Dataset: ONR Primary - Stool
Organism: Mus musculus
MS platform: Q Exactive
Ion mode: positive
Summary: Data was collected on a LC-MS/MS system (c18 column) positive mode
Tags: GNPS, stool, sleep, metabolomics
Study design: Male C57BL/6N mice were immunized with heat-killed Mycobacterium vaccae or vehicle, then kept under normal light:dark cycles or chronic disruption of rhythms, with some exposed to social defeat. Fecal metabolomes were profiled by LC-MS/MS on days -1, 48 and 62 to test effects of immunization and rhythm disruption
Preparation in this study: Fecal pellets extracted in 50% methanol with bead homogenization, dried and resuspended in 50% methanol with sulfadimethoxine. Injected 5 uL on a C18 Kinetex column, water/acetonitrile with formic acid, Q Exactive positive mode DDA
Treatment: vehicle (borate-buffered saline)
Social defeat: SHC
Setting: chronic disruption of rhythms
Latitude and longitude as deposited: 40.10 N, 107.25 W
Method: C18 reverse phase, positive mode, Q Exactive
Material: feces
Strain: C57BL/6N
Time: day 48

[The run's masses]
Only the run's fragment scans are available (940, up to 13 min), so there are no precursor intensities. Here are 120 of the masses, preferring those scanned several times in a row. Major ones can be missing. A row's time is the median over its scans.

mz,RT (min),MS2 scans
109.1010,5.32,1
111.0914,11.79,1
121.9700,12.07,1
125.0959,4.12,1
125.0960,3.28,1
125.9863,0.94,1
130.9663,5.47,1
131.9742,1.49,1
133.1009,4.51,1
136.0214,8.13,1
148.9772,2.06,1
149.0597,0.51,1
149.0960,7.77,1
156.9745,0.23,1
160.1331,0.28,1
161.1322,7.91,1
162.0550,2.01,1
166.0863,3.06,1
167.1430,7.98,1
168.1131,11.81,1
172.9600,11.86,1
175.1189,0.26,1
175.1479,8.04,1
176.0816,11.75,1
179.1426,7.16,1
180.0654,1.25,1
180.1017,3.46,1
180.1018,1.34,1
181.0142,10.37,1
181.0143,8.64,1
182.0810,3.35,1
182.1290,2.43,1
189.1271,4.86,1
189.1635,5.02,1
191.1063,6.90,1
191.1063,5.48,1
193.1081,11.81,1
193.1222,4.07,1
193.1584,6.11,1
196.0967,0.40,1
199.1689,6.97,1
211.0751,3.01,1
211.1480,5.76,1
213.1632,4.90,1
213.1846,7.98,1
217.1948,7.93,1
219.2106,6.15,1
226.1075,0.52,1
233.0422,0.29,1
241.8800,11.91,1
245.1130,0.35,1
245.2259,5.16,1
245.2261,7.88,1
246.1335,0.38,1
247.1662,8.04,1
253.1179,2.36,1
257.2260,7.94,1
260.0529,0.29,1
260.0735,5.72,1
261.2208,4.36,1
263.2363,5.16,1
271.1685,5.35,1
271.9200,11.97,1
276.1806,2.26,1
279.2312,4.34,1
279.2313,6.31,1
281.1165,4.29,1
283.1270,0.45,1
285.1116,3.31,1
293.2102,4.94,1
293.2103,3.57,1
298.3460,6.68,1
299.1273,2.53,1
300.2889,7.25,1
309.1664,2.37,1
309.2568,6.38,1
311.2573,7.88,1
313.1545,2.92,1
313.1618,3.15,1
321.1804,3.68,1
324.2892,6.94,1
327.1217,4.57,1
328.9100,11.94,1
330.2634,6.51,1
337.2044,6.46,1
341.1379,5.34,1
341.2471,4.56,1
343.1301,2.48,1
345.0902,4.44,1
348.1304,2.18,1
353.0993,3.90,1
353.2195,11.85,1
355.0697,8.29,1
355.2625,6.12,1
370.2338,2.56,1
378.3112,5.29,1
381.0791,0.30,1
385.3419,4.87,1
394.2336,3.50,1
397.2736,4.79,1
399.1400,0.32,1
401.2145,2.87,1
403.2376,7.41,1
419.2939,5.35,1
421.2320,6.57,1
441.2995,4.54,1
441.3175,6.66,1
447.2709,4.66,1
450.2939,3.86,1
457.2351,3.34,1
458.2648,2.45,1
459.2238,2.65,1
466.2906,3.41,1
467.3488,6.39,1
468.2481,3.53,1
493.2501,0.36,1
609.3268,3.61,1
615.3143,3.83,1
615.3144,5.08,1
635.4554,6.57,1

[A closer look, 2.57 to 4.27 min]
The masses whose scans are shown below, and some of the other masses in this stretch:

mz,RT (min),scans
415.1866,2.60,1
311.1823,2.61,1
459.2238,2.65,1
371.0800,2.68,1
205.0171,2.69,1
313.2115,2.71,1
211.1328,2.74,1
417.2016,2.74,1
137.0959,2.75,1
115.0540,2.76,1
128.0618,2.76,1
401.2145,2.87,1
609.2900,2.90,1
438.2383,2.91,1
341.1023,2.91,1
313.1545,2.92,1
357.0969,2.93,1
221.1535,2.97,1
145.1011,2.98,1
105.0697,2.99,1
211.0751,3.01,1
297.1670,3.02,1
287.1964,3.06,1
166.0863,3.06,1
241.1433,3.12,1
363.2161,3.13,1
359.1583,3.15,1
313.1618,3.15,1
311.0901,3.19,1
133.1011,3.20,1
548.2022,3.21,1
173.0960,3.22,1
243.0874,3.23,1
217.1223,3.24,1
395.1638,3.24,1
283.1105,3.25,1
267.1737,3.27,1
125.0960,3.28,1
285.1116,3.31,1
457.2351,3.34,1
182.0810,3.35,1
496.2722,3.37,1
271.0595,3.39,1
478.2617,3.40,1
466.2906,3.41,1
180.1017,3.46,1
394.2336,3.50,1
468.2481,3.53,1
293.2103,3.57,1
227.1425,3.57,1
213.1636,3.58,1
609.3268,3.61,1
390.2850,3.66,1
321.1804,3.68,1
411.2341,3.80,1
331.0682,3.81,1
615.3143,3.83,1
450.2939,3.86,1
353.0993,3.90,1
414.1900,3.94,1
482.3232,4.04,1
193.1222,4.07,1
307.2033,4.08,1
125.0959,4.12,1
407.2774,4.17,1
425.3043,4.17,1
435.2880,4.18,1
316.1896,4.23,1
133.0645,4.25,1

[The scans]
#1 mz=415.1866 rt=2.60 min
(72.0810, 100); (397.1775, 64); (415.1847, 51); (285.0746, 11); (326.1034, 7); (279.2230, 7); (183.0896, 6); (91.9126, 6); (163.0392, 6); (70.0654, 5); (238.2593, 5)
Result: Tentatively CC(=O)c1c(O)c(C)c(O)c2c1OC1=CC(=O)C(=C(C)NCCCCN)C(=O)C12C or a related isomer (C22H26N2O6, [M+H]+). Confidence 0.50.
Peak assignments:
  415.1847 = precursor
  397.1775 = C22H25N2O5+ (H2O lost)
  326.1034 = C18H16NO5+ (C4H11NO lost)
  285.0746 = C16H13O5+
  163.0392 = C9H7O3+
  72.0810 = C4H10N+
  70.0654 = C4H8N+
Ranked candidates for C22H26N2O6 [M+H]+:
  CC(=O)c1c(O)c(C)c(O)c2c1OC1=CC(=O)C(=C(C)NCCCCN)C(=O)C12C, p=0.28
  something else, p=0.72

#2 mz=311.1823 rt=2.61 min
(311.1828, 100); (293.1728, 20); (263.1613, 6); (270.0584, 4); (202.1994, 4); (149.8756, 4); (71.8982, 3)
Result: Best ion formula, uncertain: C15H28NaO5+. Confidence 0.87.
Peak assignments:
  311.1828 = precursor
  293.1728 = C15H26NaO4+ (H2O lost)
  263.1613 = C14H24NaO3+ (CH4O2 lost)

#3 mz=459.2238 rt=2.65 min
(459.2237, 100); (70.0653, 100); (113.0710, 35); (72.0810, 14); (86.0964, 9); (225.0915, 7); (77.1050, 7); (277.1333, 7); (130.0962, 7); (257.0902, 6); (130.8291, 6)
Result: Small ions: 113.0710 C5H9N2O+, 86.0964 C5H12N+, 72.0810 C4H10N+, 70.0653 C4H8N+. Formula candidates: C23H31N4O6+, score 0.13.

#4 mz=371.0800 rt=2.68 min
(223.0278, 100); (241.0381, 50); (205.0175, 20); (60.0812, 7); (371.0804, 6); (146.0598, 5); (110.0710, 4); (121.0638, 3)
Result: Likely metal adduct ion. Confidence 0.79.

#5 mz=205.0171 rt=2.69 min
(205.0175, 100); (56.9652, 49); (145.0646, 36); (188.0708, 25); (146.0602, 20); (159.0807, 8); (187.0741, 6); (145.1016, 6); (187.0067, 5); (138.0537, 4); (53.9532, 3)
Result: Reads as calcium adduct ion (CaC6H12NO2Cl+). Confidence 0.61.

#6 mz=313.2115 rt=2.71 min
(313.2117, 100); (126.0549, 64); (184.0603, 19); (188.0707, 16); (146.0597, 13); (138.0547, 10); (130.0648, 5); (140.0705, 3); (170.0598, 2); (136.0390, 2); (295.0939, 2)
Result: Formula candidates: C16H29N2O4+, score 0.82. The first would be C16H28N2O4 as [M+H]+. Assuming C16H29N2O4+: assigned product ions: 184.0603 C8H10NO4+, 146.0597 C9H8NO+, 140.0705 C7H10NO2+, 138.0547 C7H8NO2+, 130.0648 C9H8N+, 126.0549 C6H8NO2+.

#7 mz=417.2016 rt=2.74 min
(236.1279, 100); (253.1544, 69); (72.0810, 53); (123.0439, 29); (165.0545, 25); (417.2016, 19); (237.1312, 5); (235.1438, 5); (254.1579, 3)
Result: C22H29N2O6+; most likely C22H28N2O6 as [M+H]+. No structure assigned. Confidence 0.99.
Peak assignments:
  417.2016 = precursor
  253.1544 = C13H21N2O3+
  236.1279 = C13H18NO3+
  235.1438 = C13H19N2O2+
  165.0545 = C9H9O3+
  123.0439 = C7H7O2+
  72.0810 = C4H10N+
Ranked candidates for C22H28N2O6 [M+H]+:
  O=C(CCc1ccc(O)c(O)c1)NCCCCNC(=O)CCc1ccc(O)c(O)c1 (in silico), p=0.20
  O=C(CCc1ccc(O)cc1O)NCCCCNC(=O)CCc1ccc(O)cc1O, p=0.04
  something else, p=0.76

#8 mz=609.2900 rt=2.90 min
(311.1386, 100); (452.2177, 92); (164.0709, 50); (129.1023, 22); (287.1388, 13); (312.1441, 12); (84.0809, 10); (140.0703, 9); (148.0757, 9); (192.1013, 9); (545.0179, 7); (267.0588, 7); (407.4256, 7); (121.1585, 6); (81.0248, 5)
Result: Small ions: 129.1023 C6H13N2O+, 84.0809 C5H10N+.

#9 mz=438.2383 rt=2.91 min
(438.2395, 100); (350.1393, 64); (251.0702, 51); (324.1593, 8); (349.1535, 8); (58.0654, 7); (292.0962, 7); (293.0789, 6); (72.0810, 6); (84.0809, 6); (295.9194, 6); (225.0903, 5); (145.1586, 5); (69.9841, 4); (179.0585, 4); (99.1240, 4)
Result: C25H32N3O4+; most likely C25H31N3O4 as [M+H]+. No structure assigned. Confidence 0.90.
Peak assignments:
  438.2395 = precursor
  350.1393 = C21H20NO4+ (C4H12N2 lost)
  349.1535 = C21H21N2O3+ (C4H11NO lost)
  324.1593 = C20H22NO3+
  293.0789 = C16H11N3O3+•
  292.0962 = C18H14NO3+
  251.0702 = C16H11O3+
  225.0903 = C15H13O2+
  145.1586 = C9H21O+
  84.0809 = C5H10N+
  72.0810 = C4H10N+
  58.0654 = C3H8N+

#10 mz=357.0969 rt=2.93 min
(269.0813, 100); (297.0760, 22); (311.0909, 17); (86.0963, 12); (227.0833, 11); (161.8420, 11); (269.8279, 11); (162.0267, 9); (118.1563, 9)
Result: Losses from the precursor: CH2O2 to 311.0909, C2H4O2 to 297.0760. Small ions: 86.0963 C5H12N+.

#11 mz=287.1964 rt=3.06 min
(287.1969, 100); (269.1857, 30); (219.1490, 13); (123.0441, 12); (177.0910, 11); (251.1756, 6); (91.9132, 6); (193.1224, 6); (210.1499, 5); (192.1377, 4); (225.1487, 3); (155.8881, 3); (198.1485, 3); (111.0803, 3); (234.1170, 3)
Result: The ion is C14H27N2O4+. Confidence 0.99.
Peak assignments:
  287.1969 = precursor
  269.1857 = C14H25N2O3+ (H2O lost)
  251.1756 = C14H23N2O2+ (2 H2O lost)
  225.1487 = C13H21O3+ (CH6N2O lost)
  219.1490 = C13H19N2O+
  198.1485 = C11H20NO2+ (C3H7NO2 lost)
  193.1224 = C12H17O2+
  192.1377 = C12H18NO+
  177.0910 = C11H13O2+
  123.0441 = C7H7O2+
  111.0803 = C7H11O+

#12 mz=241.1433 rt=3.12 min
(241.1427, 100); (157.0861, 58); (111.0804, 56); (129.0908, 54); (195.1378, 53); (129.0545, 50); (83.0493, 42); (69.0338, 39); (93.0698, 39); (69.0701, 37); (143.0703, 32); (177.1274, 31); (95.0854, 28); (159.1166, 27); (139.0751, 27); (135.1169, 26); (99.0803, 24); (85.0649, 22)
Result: C13H21O4+; most likely C13H20O4 as [M+H]+. No structure assigned. Confidence 0.90.
Peak assignments:
  241.1427 = precursor
  195.1378 = C12H19O2+ (CH2O2 lost)
  177.1274 = C12H17O+ (CH2O2 + H2O lost)
  159.1166 = C12H15+
  157.0861 = C8H13O3+ (C5H8O lost)
  143.0703 = C7H11O3+ (C6H10O lost)
  139.0751 = C8H11O2+
  135.1169 = C10H15+
  129.0908 = C7H13O2+
  129.0545 = C6H9O3+
  111.0804 = C7H11O+
  99.0803 = C6H11O+
  95.0854 = C7H11+
  93.0698 = C7H9+
  85.0649 = C5H9O+
  83.0493 = C5H7O+
  69.0701 = C5H9+
  69.0338 = C4H5O+

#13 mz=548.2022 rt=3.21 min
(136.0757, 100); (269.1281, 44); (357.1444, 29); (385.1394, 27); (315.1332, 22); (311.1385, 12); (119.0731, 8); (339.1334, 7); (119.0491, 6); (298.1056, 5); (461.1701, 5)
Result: C29H30N3O8+; most likely C29H29N3O8 as [M+H]+. No structure assigned. Confidence 0.96.
Peak assignments:
  461.1701 = C26H25N2O6+ (C3H5NO2 lost)
  385.1394 = C20H21N2O6+
  357.1444 = C19H21N2O5+
  339.1334 = C19H19N2O4+
  315.1332 = C17H19N2O4+
  311.1385 = C18H19N2O3+
  269.1281 = C16H17N2O2+
  136.0757 = C8H10NO+
  119.0491 = C8H7O+
Ranked candidates for C29H29N3O8 [M+H]+:
  CC(=O)NC1Cc2ccc(cc2)Oc2cc(ccc2O)CC(C(=O)O)N=C(O)C(Cc2ccc(O)cc2)N=C1O, p=0.18
  CC(=O)NC1Cc2cccc(c2)Oc2cc(ccc2O)CC(C(=O)O)NC(=O)C(Cc2ccc(O)cc2)NC1=O, p=0.15
  something else, p=0.67

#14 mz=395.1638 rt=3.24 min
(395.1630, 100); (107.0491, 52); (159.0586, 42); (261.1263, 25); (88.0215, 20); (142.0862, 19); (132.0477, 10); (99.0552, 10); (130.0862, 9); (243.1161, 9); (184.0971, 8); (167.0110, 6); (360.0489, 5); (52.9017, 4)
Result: The ion is C19H27N2O5S+. Confidence 0.91.
Peak assignments:
  395.1630 = precursor
  261.1263 = C11H21N2O3S+
  243.1161 = C11H19N2O2S+
  184.0971 = C9H14NO3+
  159.0586 = C6H11N2OS+
  142.0862 = C7H12NO2+
  132.0477 = C5H10NOS+
  130.0862 = C6H12NO2+
  107.0491 = C7H7O+
  99.0552 = C4H7N2O+
  88.0215 = C3H6NS+

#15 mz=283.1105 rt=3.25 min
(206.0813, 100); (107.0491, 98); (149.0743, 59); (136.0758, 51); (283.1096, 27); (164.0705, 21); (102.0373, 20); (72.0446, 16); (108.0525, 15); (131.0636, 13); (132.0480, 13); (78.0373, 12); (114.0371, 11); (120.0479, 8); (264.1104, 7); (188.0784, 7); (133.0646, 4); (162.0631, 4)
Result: C13H19N2O3S+; most likely C13H18N2O3S as [M+H]+. No structure assigned. Confidence 0.99.
Peak assignments:
  283.1096 = precursor
  206.0813 = C11H12NO3+ (C2H7NS lost)
  164.0705 = C9H10NO2+
  149.0743 = C5H13N2OS+
  136.0758 = C8H10NO+
  133.0646 = C9H9O+
  132.0480 = C5H10NOS+
  131.0636 = C5H11N2S+
  120.0479 = C4H10NOS+
  114.0371 = C5H8NS+
  107.0491 = C7H7O+
  102.0373 = C4H8NS+
  78.0373 = C2H8NS+
  72.0446 = C3H6NO+
Ranked candidates for C13H18N2O3S [M+H]+:
  O=C(CCN=C(O)Cc1ccc(O)cc1)NCCS (in silico), p=0.12
  something else, p=0.88

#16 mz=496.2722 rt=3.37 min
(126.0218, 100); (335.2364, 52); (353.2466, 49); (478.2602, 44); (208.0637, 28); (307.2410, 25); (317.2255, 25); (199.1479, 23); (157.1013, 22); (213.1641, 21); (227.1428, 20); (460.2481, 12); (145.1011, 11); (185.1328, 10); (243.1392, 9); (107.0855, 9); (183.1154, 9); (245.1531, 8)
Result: [M+H-H2O]+ of C26H43NO7S; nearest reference CC(CCC(=O)NCCS(=O)(=O)O)C1CCC2C3C(O)CC4CC(=O)CCC4(C)C3CC(O)C12C, or a close isomer.
Peak assignments:
  478.2602 = C26H40NO5S+ (H2O lost)
  353.2466 = C24H33O2+
  335.2364 = C24H31O+
  317.2255 = C24H29+
  227.1428 = C16H19O+
  208.0637 = C7H14NO4S+
  199.1479 = C15H19+
  185.1328 = C14H17+
  157.1013 = C12H13+
  145.1011 = C11H13+
  126.0218 = C2H8NO3S+

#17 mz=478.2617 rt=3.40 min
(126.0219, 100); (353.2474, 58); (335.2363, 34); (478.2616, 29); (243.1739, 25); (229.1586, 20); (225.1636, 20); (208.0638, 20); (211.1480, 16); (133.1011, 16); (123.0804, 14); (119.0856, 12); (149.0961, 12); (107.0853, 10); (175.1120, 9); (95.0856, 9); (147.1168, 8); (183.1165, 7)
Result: Comes out with scan 16, and the two masses fit one molecule, C26H43NO7S, as [M+H-H2O]+ there and [M+H-2H2O]+ here. The ion is then C26H40NO5S+.
Peak assignments:
  478.2616 = precursor
  353.2474 = C24H33O2+
  335.2363 = C24H31O+
  243.1739 = C17H23O+
  229.1586 = C16H21O+
  225.1636 = C17H21+
  211.1480 = C16H19+
  208.0638 = C7H14NO4S+
  183.1165 = C14H15+
  175.1120 = C12H15O+
  149.0961 = C10H13O+
  147.1168 = C11H15+
  133.1011 = C10H13+
  126.0219 = C2H8NO3S+
  123.0804 = C8H11O+
  119.0856 = C9H11+
  107.0853 = C8H11+
  95.0856 = C7H11+

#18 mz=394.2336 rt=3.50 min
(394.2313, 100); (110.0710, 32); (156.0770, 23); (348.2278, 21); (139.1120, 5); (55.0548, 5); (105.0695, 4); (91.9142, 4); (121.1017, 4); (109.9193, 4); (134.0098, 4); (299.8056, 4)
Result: The ion is C20H32N3O5+. Confidence 0.94.
Peak assignments:
  394.2313 = precursor
  348.2278 = C19H30N3O3+ (CH2O2 lost)
  156.0770 = C6H10N3O2+
  139.1120 = C9H15O+
  121.1017 = C9H13+
  110.0710 = C5H8N3+
  105.0695 = C8H9+
  55.0548 = C4H7+

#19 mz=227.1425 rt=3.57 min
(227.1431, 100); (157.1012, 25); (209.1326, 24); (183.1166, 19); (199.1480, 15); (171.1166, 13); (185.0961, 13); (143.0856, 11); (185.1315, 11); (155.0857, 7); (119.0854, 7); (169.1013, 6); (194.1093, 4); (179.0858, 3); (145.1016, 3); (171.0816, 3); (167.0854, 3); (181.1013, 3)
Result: The ion is C16H19O+. Confidence 1.00.
Peak assignments:
  227.1431 = precursor
  209.1326 = C16H17+ (H2O lost)
  199.1480 = C15H19+ (CO lost)
  194.1093 = C15H14+•
  185.1315 = C14H17+ (C2H2O lost)
  185.0961 = C13H13O+ (C3H6 lost)
  183.1166 = C14H15+ (C2H4O lost)
  181.1013 = C14H13+ (C2H6O lost)
  179.0858 = C14H11+
  171.1166 = C13H15+ (C3H4O lost)
  169.1013 = C13H13+ (C3H6O lost)
  167.0854 = C13H11+ (C3H8O lost)
  157.1012 = C12H13+ (C4H6O lost)
  155.0857 = C12H11+ (C4H8O lost)
  145.1016 = C11H13+ (C5H6O lost)
  143.0856 = C11H11+ (C5H8O lost)
  119.0854 = C9H11+

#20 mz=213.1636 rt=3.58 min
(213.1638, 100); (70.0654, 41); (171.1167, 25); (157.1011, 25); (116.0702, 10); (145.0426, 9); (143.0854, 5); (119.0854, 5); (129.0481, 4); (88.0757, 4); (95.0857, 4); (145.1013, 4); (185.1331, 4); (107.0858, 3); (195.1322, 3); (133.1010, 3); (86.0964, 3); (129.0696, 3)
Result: Losses from the precursor: C3H6 to 171.1167, C4H8 to 157.1011. Small ions: 171.1167 C13H15+, 157.1011 C12H13+, 145.1013 C11H13+, 143.0854 C11H11+, 133.1010 C10H13+, 129.0696 C10H9+, 119.0854 C9H11+, 107.0858 C8H11+, 95.0857 C7H11+.

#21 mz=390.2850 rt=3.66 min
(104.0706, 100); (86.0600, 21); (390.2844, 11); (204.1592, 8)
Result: Best ion formula, uncertain: C20H40NO6+. This ion alone may not settle the call. Confidence 0.53.
Peak assignments:
  390.2844 = precursor
  204.1592 = C10H22NO3+

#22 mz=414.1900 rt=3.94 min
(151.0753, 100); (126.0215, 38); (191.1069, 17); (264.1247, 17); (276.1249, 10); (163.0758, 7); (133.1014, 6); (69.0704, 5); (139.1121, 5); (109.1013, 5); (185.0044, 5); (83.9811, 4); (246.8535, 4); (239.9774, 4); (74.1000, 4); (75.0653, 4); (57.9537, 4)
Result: Small ions: 139.1121 C9H15O+, 133.1014 C10H13+, 109.1013 C8H13+, 69.0704 C5H9+.

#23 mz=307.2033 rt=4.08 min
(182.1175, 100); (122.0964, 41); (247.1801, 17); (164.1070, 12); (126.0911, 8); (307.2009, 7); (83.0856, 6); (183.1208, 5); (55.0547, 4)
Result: Small ions: 164.1070 C10H14NO+, 122.0964 C8H12N+, 83.0856 C6H11+.

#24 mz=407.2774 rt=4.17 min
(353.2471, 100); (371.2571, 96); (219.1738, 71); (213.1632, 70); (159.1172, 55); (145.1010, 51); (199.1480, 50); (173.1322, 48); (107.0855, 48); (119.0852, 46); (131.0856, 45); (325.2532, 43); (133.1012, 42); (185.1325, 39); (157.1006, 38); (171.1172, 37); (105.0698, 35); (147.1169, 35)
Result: C24H39O5+; most likely C24H38O5 as [M+H]+. No structure assigned. Confidence 0.81.
Peak assignments:
  371.2571 = C24H35O3+ (2 H2O lost)
  353.2471 = C24H33O2+ (3 H2O lost)
  325.2532 = C23H33O+
  219.1738 = C15H23O+
  213.1632 = C16H21+
  199.1480 = C15H19+
  185.1325 = C14H17+
  173.1322 = C13H17+
  171.1172 = C13H15+
  159.1172 = C12H15+
  157.1006 = C12H13+
  147.1169 = C11H15+
  145.1010 = C11H13+
  133.1012 = C10H13+
  131.0856 = C10H11+
  119.0852 = C9H11+
  107.0855 = C8H11+
  105.0698 = C8H9+

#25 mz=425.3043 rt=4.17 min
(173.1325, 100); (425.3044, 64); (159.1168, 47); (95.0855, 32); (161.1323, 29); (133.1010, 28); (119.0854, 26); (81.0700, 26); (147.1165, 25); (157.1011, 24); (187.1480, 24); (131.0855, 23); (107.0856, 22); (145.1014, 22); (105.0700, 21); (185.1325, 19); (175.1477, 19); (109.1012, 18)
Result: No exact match. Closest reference: 9-acetyl-17-hydroxy-10,14-dimethyl-20-oxahexacyclo[11.9.0.0<2,10>.0<4,9>.0<14, 19>.0<19,21>]docosane, CC(=O)C12CCCCC1CC1C3CC4OC45CC(O)CCC5(C)C3CCC12C ([M+H-H2O]+ 369.2788), shifted by +56.0262 (+C3H4O). That gives C28H41O3+. The formula is firmer than the structure.
Peak assignments:
  425.3044 = precursor
  187.1480 = C14H19+
  185.1325 = C14H17+
  175.1477 = C13H19+
  173.1325 = C13H17+
  161.1323 = C12H17+
  159.1168 = C12H15+
  157.1011 = C12H13+
  147.1165 = C11H15+
  145.1014 = C11H13+
  133.1010 = C10H13+
  131.0855 = C10H11+
  119.0854 = C9H11+
  109.1012 = C8H13+
  107.0856 = C8H11+
  105.0700 = C8H9+
  95.0855 = C7H11+
  81.0700 = C6H9+

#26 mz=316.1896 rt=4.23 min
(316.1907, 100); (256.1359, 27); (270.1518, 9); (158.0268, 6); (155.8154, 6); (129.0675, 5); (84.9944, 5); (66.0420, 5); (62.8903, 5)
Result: Best ion formula, uncertain: C19H26NO3+. A better scan would help confirm this.

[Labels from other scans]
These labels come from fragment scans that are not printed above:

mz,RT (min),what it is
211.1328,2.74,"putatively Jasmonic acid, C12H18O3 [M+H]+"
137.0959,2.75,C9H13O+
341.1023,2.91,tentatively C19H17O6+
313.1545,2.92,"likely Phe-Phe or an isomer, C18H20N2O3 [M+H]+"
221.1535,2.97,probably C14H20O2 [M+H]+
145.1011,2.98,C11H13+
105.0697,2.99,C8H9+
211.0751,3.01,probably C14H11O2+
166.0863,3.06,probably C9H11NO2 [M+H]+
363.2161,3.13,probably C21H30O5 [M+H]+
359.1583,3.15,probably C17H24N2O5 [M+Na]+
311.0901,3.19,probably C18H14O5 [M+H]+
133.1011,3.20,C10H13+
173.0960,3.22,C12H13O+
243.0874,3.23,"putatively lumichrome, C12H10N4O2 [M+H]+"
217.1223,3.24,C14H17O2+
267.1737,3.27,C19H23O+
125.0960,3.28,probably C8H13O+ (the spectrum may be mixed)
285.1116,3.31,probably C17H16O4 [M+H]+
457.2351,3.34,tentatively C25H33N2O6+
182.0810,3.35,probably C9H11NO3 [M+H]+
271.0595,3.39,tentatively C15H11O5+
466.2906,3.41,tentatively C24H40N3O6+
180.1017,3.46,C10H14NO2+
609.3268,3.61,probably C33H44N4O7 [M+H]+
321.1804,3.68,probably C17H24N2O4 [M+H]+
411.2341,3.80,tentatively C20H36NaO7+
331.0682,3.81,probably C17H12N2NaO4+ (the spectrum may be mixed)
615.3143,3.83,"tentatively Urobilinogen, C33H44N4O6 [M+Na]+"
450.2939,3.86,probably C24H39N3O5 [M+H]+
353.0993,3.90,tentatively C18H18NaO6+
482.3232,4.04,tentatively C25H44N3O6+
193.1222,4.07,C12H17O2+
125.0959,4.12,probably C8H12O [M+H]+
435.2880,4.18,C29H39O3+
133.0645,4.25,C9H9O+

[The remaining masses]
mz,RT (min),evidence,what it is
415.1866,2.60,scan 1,"tentatively CC(=O)c1c(O)c(C)c(O)c2c1OC1=CC(=O)C(=C(C)NCCCCN)C(=O)C12C or an isomer, C22H26N2O6 [M+H]+"
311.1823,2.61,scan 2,tentatively C15H28NaO5+
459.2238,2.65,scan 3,unassigned
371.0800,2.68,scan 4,probably a metal adduct ion
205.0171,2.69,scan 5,probably a calcium adduct ion
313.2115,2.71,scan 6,unassigned
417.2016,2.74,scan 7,probably C22H28N2O6 [M+H]+
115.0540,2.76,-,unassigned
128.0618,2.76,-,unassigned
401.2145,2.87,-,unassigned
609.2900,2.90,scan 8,unassigned
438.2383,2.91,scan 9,probably C25H31N3O4 [M+H]+
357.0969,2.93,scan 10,unassigned
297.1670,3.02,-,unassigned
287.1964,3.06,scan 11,C14H27N2O4+
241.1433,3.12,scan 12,probably C13H20O4 [M+H]+
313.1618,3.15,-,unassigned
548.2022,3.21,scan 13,probably C29H29N3O8 [M+H]+
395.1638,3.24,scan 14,C19H27N2O5S+
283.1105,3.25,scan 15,probably C13H18N2O3S [M+H]+
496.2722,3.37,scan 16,"tentatively CC(CCC(=O)NCCS(=O)(=O)O)C1CCC2C3C(O)CC4CC(=O)CCC4(C)C3CC(O)C12C or an isomer, C26H43NO7S [M+H-H2O]+"
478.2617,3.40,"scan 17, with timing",probably [M+H-2H2O]+ of the molecule that gives 496.2722 (C26H43NO7S)
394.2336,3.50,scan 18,C20H32N3O5+
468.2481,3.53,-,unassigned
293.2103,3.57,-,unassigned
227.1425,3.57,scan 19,C16H19O+
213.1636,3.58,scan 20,unassigned
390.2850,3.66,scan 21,tentatively C20H40NO6+
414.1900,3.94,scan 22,unassigned
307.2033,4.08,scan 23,unassigned
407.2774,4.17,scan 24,probably C24H38O5 [M+H]+
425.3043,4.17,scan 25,C28H41O3+
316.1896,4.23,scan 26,tentatively C19H26NO3+

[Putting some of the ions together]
- At 3.37 min, 2 masses probably come from one molecule, tentatively CC(CCC(=O)NCCS(=O)(=O)O)C1CCC2C3C(O)CC4CC(=O)CCC4(C)C3CC(O)C12C or an isomer (C26H43NO7S): 496.2722 [M+H-H2O]+ and 478.2617 [M+H-2H2O]+.